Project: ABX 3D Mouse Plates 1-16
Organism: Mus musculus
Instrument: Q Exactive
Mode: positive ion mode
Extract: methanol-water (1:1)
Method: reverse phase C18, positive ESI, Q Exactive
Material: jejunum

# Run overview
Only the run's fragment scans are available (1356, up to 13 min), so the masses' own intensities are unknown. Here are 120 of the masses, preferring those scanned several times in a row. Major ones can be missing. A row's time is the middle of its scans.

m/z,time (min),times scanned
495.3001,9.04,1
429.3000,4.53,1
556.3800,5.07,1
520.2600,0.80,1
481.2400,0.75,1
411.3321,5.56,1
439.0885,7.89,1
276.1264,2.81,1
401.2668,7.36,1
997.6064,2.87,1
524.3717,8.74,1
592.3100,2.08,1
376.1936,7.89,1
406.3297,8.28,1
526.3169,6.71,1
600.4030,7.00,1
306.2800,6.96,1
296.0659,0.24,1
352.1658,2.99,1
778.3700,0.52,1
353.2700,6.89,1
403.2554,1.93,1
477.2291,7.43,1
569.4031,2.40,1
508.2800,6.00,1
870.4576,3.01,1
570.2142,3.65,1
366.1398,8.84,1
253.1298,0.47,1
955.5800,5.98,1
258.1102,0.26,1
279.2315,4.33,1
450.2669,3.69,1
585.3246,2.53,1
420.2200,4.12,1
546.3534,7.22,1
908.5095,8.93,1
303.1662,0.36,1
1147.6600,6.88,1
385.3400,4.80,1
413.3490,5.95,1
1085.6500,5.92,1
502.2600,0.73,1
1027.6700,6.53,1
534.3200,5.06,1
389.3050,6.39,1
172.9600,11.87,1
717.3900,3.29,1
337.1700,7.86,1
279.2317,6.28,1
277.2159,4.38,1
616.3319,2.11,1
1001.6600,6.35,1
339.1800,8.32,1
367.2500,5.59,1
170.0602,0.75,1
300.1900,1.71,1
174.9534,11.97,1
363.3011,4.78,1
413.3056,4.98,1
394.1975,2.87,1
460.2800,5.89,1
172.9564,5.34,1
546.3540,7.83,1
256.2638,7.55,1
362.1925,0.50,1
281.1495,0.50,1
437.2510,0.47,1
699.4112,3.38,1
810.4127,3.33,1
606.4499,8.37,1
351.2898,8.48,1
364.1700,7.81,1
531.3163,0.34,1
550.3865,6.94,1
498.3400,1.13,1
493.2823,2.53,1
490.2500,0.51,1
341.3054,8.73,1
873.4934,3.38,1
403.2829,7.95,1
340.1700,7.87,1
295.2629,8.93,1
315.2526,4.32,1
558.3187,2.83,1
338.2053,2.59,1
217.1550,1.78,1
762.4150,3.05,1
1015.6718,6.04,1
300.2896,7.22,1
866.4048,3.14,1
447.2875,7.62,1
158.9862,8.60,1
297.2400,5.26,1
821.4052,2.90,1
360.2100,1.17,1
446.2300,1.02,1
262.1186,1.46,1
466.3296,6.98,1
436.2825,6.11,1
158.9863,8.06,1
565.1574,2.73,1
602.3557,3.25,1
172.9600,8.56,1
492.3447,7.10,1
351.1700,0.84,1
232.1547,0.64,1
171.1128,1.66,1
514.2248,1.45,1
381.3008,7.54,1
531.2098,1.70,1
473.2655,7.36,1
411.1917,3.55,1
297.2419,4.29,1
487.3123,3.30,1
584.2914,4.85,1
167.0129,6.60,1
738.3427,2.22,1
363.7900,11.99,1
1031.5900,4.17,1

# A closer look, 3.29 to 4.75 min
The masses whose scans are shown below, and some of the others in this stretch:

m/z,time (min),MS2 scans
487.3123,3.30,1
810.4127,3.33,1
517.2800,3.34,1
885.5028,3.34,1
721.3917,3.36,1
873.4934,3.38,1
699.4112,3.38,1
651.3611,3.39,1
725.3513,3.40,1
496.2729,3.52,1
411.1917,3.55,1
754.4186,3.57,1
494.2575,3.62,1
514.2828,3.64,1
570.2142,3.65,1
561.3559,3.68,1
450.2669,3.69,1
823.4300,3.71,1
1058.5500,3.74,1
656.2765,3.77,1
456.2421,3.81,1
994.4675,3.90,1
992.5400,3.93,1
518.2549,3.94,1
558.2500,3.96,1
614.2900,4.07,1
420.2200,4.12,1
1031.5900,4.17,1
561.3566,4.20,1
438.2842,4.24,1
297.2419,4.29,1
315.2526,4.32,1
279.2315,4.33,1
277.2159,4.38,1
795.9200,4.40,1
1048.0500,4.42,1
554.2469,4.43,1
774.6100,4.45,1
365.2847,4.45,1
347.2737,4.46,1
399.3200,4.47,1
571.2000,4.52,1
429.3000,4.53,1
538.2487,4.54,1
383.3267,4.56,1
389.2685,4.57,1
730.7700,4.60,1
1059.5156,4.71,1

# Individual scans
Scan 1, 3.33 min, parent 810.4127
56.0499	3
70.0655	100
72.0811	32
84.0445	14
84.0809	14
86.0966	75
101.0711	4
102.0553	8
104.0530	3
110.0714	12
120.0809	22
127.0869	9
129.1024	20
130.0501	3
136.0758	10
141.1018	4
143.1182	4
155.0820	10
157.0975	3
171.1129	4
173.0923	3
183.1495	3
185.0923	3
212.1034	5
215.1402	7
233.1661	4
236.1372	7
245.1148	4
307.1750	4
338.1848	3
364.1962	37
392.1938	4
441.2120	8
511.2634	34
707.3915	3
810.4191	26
Likely formula C37H57N9O10 ([M+Na]+, ion C37H57N9NaO10+). This ion alone may not settle the call.
Annotated peaks: 810.4191 C37H57N9NaO10+ precursor; 233.1661 C14H21N2O+; 212.1034 C9H14N3O3+; 171.1129 C8H15N2O2+; 155.0820 C7H11N2O2+; 136.0758 C8H10NO+; 127.0869 C6H11N2O+; 120.0809 C8H10N+; 110.0714 C5H8N3+; 102.0553 C4H8NO2+; 86.0966 C5H12N+; 84.0809 C5H10N+; 84.0445 C4H6NO+; 72.0811 C4H10N+; 70.0655 C4H8N+

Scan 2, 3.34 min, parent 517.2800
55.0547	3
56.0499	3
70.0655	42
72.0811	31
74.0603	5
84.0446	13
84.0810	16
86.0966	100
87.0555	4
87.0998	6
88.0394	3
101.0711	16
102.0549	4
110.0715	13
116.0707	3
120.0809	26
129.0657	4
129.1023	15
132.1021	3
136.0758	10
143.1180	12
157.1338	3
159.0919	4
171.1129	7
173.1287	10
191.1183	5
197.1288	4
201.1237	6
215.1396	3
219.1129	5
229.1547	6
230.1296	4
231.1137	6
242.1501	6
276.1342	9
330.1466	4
By mass alone: 173.1287 C8H17N2O2+, 143.1180 C7H15N2O+, 136.0758 C8H10NO+, 120.0809 C8H10N+, 110.0715 C5H8N3+, 101.0711 C4H9N2O+, 86.0966 C5H12N+, 84.0810 C5H10N+, 84.0446 C4H6NO+, 72.0811 C4H10N+, 70.0655 C4H8N+. Possible markers: 120.0809 (phenylalanine immonium), 86.0966 (leucine or isoleucine immonium), 84.0810 (lysine or pipecolate immonium).

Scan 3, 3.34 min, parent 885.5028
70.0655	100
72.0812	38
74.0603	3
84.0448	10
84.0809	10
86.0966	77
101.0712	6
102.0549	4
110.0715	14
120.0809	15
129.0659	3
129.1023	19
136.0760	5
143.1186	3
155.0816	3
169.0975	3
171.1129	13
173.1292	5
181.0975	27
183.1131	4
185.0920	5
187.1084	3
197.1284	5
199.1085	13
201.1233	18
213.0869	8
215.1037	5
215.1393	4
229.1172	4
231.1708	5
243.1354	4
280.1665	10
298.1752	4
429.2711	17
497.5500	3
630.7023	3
Best ion formula, uncertain: C50H69N4O10+. This ion alone may not settle the call.
Annotated peaks: 280.1665 C14H22N3O3+; 243.1354 C11H19N2O4+; 231.1708 C11H23N2O3+; 215.1393 C10H19N2O3+; 215.1037 C9H15N2O4+; 213.0869 C9H13N2O4+; 201.1233 C9H17N2O3+; 199.1085 C9H15N2O3+; 197.1284 C10H17N2O2+; 185.0920 C8H13N2O3+; 183.1131 C9H15N2O2+; 181.0975 C9H13N2O2+; 173.1292 C8H17N2O2+; 171.1129 C8H15N2O2+; 136.0760 C8H10NO+; 120.0809 C8H10N+; 110.0715 C5H8N3+; 102.0549 C4H8NO2+; 101.0712 C4H9N2O+; 86.0966 C5H12N+; 84.0809 C5H10N+; 84.0448 C4H6NO+; 72.0812 C4H10N+; 70.0655 C4H8N+

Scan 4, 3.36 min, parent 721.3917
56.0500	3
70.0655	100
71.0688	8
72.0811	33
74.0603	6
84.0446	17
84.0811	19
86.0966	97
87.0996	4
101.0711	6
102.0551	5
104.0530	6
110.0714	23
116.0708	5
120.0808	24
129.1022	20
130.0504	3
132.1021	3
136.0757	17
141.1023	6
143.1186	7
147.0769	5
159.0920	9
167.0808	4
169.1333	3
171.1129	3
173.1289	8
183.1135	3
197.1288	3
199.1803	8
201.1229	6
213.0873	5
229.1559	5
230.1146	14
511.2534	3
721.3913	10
By mass alone: 173.1289 C8H17N2O2+, 159.0920 C10H11N2+, 147.0769 C5H11N2O3+, 143.1186 C7H15N2O+, 141.1023 C7H13N2O+, 136.0757 C8H10NO+, 120.0808 C8H10N+, 116.0708 C5H10NO2+, 110.0714 C5H8N3+, 102.0551 C4H8NO2+, 101.0711 C4H9N2O+, 86.0966 C5H12N+, 84.0811 C5H10N+, 84.0446 C4H6NO+, 74.0603 C3H8NO+, 72.0811 C4H10N+, 70.0655 C4H8N+. Possible markers: 136.0757 (tyrosine immonium), 120.0808 (phenylalanine immonium), 110.0714 (histidine immonium). Candidate ion formulas, none certain: C37H57N2O12+, score 0.10.

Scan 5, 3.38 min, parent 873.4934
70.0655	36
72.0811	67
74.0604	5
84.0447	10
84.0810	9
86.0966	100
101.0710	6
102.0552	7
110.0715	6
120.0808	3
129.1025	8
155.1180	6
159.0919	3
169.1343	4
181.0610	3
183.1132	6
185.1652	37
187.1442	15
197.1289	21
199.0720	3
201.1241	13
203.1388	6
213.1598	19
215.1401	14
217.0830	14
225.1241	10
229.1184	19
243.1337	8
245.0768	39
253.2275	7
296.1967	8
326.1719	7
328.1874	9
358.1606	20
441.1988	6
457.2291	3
Best ion formula, uncertain: C39H69N8O14+.
Annotated peaks: 296.1967 C15H26N3O3+; 253.2275 C15H29N2O+; 245.0768 C9H13N2O6+; 243.1337 C11H19N2O4+; 229.1184 C10H17N2O4+; 225.1241 C11H17N2O3+; 215.1401 C10H19N2O3+; 213.1598 C11H21N2O2+; 203.1388 C9H19N2O3+; 201.1241 C9H17N2O3+; 197.1289 C10H17N2O2+; 187.1442 C9H19N2O2+; 185.1652 C10H21N2O+; 183.1132 C9H15N2O2+; 155.1180 C8H15N2O+; 110.0715 C5H8N3+; 102.0552 C4H8NO2+; 101.0710 C4H9N2O+; 86.0966 C5H12N+; 84.0810 C5H10N+; 84.0447 C4H6NO+; 74.0604 C3H8NO+; 72.0811 C4H10N+; 70.0655 C4H8N+

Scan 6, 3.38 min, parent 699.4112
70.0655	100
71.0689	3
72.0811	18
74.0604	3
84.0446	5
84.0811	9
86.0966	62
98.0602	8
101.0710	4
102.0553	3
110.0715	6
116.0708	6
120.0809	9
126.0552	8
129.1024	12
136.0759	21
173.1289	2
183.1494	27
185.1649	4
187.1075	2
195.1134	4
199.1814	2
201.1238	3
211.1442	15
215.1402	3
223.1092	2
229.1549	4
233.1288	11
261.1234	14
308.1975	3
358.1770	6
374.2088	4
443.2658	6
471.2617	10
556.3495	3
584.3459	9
Likely formula C36H54N6O8 ([M+H]+, ion C36H55N6O8+). Class: Polypeptides.
Annotated peaks: 584.3459 C31H46N5O6+; 471.2617 C25H35N4O5+; 374.2088 C20H28N3O4+; 358.1770 C19H24N3O4+; 261.1234 C14H17N2O3+; 233.1288 C13H17N2O2+; 211.1442 C11H19N2O2+; 195.1134 C10H15N2O2+; 185.1649 C10H21N2O+; 183.1494 C10H19N2O+; 136.0759 C8H10NO+; 126.0552 C6H8NO2+; 120.0809 C8H10N+; 116.0708 C5H10NO2+; 110.0715 C5H8N3+; 98.0602 C5H8NO+; 86.0966 C5H12N+; 84.0811 C5H10N+; 84.0446 C4H6NO+; 72.0811 C4H10N+; 70.0655 C4H8N+

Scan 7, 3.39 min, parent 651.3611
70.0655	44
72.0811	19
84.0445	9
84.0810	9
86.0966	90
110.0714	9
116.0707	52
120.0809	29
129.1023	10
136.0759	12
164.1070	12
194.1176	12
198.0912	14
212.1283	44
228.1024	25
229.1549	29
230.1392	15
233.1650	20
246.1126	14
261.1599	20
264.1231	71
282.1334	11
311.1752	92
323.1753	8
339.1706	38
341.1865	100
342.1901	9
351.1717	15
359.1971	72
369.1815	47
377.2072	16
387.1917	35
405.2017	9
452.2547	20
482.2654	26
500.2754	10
Best ion formula, uncertain: C32H51N4O10+.
Annotated peaks: 500.2754 C27H38N3O6+; 482.2654 C29H38O6+•; 452.2547 C28H36O5+•; 405.2017 C21H29N2O6+; 387.1917 C21H27N2O5+; 377.2072 C20H29N2O5+; 369.1815 C21H25N2O4+; 359.1971 C20H27N2O4+; 351.1717 C21H23N2O3+; 341.1865 C20H25N2O3+; 339.1706 C20H23N2O3+; 323.1753 C20H23N2O2+; 311.1752 C19H23N2O2+; 282.1334 C14H20NO5+; 264.1231 C14H18NO4+; 261.1599 C15H21N2O2+; 246.1126 C14H16NO3+; 233.1650 C14H21N2O+; 230.1392 C11H20NO4+; 229.1549 C11H21N2O3+; 228.1024 C14H14NO2+; 212.1283 C11H18NO3+; 198.0912 C13H12NO+; 194.1176 C11H16NO2+; 164.1070 C10H14NO+; 136.0759 C8H10NO+; 120.0809 C8H10N+; 116.0707 C5H10NO2+; 110.0714 C5H8N3+; 86.0966 C5H12N+; 84.0810 C5H10N+; 84.0445 C4H6NO+; 72.0811 C4H10N+; 70.0655 C4H8N+

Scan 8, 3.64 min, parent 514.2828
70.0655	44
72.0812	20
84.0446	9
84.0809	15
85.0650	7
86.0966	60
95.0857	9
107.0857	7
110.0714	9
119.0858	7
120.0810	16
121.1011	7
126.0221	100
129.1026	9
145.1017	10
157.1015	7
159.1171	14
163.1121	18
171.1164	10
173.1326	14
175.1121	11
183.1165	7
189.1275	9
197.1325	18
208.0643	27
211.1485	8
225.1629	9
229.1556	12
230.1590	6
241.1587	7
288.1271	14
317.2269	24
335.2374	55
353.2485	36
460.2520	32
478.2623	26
Level 3: related to the [M+H]+ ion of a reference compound, CC(CCC(=O)NCCS(=O)(=O)O)C1CCC2C3C=CC4CC(=O)CCC4(C)C3CC(O)C12C, with +H2O (+18.0106 Da). That gives C26H44NO7S+. The scaffold is a hypothesis.
Annotated peaks: 478.2623 C26H40NO5S+; 460.2520 C26H38NO4S+; 353.2485 C24H33O2+; 335.2374 C24H31O+; 317.2269 C24H29+; 241.1587 C17H21O+; 211.1485 C16H19+; 208.0643 C7H14NO4S+; 197.1325 C15H17+; 189.1275 C13H17O+; 183.1165 C14H15+; 175.1121 C12H15O+; 173.1326 C13H17+; 171.1164 C13H15+; 163.1121 C11H15O+; 159.1171 C12H15+; 157.1015 C12H13+; 145.1017 C11H13+; 126.0221 C2H8NO3S+; 121.1011 C9H13+; 119.0858 C9H11+; 107.0857 C8H11+; 95.0857 C7H11+; 86.0966 C5H12N+; 85.0650 C5H9O+; 70.0655 C4H8N+

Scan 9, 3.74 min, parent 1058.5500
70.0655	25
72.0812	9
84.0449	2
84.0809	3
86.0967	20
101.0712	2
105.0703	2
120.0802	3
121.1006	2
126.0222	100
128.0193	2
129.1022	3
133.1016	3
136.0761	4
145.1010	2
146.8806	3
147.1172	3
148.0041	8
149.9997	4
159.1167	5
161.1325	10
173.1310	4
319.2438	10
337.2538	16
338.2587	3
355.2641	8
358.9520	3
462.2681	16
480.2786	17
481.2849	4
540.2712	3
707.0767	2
By mass alone: 161.1325 C12H17+, 86.0967 C5H12N+, 72.0812 C4H10N+, 70.0655 C4H8N+. Possible markers: 86.0967 (leucine or isoleucine immonium), 70.0655 (proline immonium).

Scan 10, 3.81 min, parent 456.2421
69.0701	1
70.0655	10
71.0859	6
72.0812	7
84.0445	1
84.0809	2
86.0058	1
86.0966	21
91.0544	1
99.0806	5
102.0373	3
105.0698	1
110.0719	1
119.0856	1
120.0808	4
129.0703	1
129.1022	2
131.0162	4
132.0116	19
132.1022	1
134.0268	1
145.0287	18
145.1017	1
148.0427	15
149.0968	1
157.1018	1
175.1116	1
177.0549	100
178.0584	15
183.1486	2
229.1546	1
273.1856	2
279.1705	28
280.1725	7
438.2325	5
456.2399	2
The ion is C23H38NO6S+. This ion alone may not settle the call.
Annotated peaks: 456.2399 C23H38NO6S+ precursor; 438.2325 C23H36NO5S+; 177.0549 C10H9O3+; 148.0427 C5H10NO2S+; 145.0287 C9H5O2+; 132.0116 C4H6NO2S+; 120.0808 C8H10N+; 99.0806 C6H11O+; 86.0966 C5H12N+; 72.0812 C4H10N+; 71.0859 C5H11+; 70.0655 C4H8N+

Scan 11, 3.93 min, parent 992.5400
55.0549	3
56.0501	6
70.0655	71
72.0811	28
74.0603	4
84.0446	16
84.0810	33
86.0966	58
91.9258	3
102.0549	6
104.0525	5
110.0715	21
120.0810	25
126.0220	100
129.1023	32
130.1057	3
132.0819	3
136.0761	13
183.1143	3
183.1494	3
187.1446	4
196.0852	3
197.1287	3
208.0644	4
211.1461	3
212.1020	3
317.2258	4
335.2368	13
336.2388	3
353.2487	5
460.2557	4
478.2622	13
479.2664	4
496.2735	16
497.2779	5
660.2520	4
Best ion formula, uncertain: C52H83N2O12S2+. What was isolated is the M+1 isotope of that ion.

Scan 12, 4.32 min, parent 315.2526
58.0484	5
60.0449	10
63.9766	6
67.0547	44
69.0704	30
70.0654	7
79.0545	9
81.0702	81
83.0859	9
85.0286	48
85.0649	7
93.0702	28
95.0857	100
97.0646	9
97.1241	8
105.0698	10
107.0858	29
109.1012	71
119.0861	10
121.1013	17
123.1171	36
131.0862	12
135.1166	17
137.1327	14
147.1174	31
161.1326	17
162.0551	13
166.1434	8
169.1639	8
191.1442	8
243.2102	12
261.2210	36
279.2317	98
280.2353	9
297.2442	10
The ion is C18H35O4+.
Annotated peaks: 297.2442 C18H33O3+; 279.2317 C18H31O2+; 261.2210 C18H29O+; 243.2102 C18H27+; 161.1326 C12H17+; 147.1174 C11H15+; 137.1327 C10H17+; 135.1166 C10H15+; 131.0862 C10H11+; 123.1171 C9H15+; 121.1013 C9H13+; 119.0861 C9H11+; 109.1012 C8H13+; 107.0858 C8H11+; 105.0698 C8H9+; 97.0646 C6H9O+; 95.0857 C7H11+; 93.0702 C7H9+; 85.0649 C5H9O+; 85.0286 C4H5O2+; 83.0859 C6H11+; 81.0702 C6H9+; 79.0545 C6H7+; 69.0704 C5H9+; 67.0547 C5H7+

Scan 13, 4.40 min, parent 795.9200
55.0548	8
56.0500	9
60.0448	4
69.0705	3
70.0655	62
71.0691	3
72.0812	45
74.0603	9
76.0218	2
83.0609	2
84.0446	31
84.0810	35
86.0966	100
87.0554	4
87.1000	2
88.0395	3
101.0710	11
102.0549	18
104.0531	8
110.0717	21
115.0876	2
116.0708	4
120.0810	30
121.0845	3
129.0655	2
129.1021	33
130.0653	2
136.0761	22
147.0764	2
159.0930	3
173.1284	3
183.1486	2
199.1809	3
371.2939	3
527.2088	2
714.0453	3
By mass alone: 136.0761 C8H10NO+, 120.0810 C8H10N+, 102.0549 C4H8NO2+, 101.0710 C4H9N2O+, 86.0966 C5H12N+, 84.0810 C5H10N+, 84.0446 C4H6NO+, 74.0603 C3H8NO+, 72.0812 C4H10N+, 70.0655 C4H8N+, 56.0500 C3H6N+, 55.0548 C4H7+. Possible markers: 136.0761 (tyrosine immonium), 120.0810 (phenylalanine immonium), 86.0966 (leucine or isoleucine immonium).

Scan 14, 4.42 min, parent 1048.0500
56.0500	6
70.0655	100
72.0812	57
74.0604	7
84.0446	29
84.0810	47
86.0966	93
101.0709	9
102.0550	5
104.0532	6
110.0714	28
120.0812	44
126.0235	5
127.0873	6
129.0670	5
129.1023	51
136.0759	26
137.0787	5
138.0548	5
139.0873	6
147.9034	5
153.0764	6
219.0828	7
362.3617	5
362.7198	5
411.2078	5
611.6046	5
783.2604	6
By mass alone: 139.0873 C7H11N2O+, 136.0759 C8H10NO+, 127.0873 C6H11N2O+, 120.0812 C8H10N+, 110.0714 C5H8N3+, 102.0550 C4H8NO2+, 101.0709 C4H9N2O+, 86.0966 C5H12N+, 84.0810 C5H10N+, 84.0446 C4H6NO+, 74.0604 C3H8NO+, 72.0812 C4H10N+, 70.0655 C4H8N+, 56.0500 C3H6N+. Possible markers: 136.0759 (tyrosine immonium), 120.0812 (phenylalanine immonium), 110.0714 (histidine immonium).

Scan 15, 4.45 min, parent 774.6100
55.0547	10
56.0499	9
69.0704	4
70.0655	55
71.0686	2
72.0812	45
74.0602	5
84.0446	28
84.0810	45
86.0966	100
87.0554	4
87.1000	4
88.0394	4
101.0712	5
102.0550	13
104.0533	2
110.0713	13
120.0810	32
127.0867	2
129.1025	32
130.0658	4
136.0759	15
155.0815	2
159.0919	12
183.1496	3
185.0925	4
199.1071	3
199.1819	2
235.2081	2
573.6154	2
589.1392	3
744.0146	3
Best ion formula, uncertain: C44H80N5O6+. This ion alone may not settle the call.
Annotated peaks: 159.0919 C10H11N2+; 136.0759 C8H10NO+; 120.0810 C8H10N+; 110.0713 C5H8N3+; 102.0550 C4H8NO2+; 101.0712 C4H9N2O+; 88.0394 C3H6NO2+; 86.0966 C5H12N+; 84.0810 C5H10N+; 84.0446 C4H6NO+; 74.0602 C3H8NO+; 72.0812 C4H10N+; 70.0655 C4H8N+; 56.0499 C3H6N+; 55.0547 C4H7+

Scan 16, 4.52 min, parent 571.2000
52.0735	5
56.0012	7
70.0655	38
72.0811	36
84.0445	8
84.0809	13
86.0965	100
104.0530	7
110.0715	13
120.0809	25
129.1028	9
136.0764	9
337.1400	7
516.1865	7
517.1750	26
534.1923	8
By mass alone: 136.0764 C8H10NO+, 120.0809 C8H10N+, 110.0715 C5H8N3+, 86.0965 C5H12N+, 84.0809 C5H10N+, 84.0445 C4H6NO+, 72.0811 C4H10N+, 70.0655 C4H8N+. Possible markers: 120.0809 (phenylalanine immonium), 86.0965 (leucine or isoleucine immonium), 70.0655 (proline immonium).

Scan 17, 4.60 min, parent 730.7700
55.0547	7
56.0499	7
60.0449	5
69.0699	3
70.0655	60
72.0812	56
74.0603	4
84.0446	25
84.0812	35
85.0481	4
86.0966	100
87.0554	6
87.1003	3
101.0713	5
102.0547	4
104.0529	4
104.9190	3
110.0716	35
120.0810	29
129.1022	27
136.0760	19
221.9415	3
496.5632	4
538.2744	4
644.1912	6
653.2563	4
By mass alone: 136.0760 C8H10NO+, 120.0810 C8H10N+, 110.0716 C5H8N3+, 87.0554 C3H7N2O+, 86.0966 C5H12N+, 84.0812 C5H10N+, 84.0446 C4H6NO+, 72.0812 C4H10N+, 70.0655 C4H8N+, 56.0499 C3H6N+, 55.0547 C4H7+. Possible markers: 136.0760 (tyrosine immonium), 120.0810 (phenylalanine immonium), 110.0716 (histidine immonium).

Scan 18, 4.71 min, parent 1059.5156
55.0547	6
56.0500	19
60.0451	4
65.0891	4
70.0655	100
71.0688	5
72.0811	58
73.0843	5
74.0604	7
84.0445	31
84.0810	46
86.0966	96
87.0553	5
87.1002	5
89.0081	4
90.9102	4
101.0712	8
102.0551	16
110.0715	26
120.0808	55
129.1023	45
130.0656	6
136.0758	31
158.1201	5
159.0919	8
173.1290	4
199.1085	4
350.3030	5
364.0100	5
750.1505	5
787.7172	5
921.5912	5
By mass alone: 159.0919 C10H11N2+, 136.0758 C8H10NO+, 130.0656 C9H8N+, 120.0808 C8H10N+, 110.0715 C5H8N3+, 102.0551 C4H8NO2+, 101.0712 C4H9N2O+, 87.0553 C3H7N2O+, 86.0966 C5H12N+, 84.0810 C5H10N+, 84.0445 C4H6NO+, 74.0604 C3H8NO+, 72.0811 C4H10N+, 70.0655 C4H8N+, 56.0500 C3H6N+, 55.0547 C4H7+. Possible markers: 136.0758 (tyrosine immonium), 120.0808 (phenylalanine immonium), 110.0715 (histidine immonium).

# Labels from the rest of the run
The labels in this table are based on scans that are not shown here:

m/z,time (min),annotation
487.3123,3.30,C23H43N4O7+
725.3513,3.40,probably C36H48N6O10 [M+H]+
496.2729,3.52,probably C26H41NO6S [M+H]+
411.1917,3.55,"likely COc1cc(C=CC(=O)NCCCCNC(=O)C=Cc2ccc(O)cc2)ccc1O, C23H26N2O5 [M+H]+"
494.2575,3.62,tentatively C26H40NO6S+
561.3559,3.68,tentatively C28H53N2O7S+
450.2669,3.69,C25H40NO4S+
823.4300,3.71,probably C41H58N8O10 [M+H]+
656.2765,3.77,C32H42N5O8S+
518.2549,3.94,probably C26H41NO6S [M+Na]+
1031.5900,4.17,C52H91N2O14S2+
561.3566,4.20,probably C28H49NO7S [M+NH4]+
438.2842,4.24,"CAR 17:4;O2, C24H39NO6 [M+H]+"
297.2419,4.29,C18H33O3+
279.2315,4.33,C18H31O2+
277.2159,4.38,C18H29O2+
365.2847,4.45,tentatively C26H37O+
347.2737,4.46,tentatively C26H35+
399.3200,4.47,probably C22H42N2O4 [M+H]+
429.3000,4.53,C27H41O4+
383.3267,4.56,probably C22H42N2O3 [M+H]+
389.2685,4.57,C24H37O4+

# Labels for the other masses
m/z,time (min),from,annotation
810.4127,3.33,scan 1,probably C37H57N9O10 [M+Na]+
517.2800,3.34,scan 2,unknown
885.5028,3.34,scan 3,tentatively C50H69N4O10+
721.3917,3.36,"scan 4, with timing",probably [M+Na]+ of the molecule that gives 699.4112 (C36H54N6O8)
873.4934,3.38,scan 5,tentatively C39H69N8O14+
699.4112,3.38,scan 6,probably C36H54N6O8 [M+H]+
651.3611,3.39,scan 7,tentatively C32H51N4O10+
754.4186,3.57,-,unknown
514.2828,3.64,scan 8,C26H44NO7S+
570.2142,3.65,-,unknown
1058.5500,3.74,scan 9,unknown
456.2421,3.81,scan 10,probably C23H38NO6S+
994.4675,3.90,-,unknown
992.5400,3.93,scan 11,perhaps an isotope peak of C52H83N2O12S2+
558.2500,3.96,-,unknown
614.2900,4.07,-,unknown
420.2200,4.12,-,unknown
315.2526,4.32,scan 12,C18H35O4+
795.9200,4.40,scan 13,unknown
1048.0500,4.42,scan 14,unknown
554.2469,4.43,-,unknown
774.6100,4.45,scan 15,tentatively C44H80N5O6+
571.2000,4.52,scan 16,unknown
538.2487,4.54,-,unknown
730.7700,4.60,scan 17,unknown
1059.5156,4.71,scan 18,unknown

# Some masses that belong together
- At 3.38 min, 2 masses probably come from one molecule, C36H54N6O8: 699.4112 [M+H]+ and 721.3917 [M+Na]+.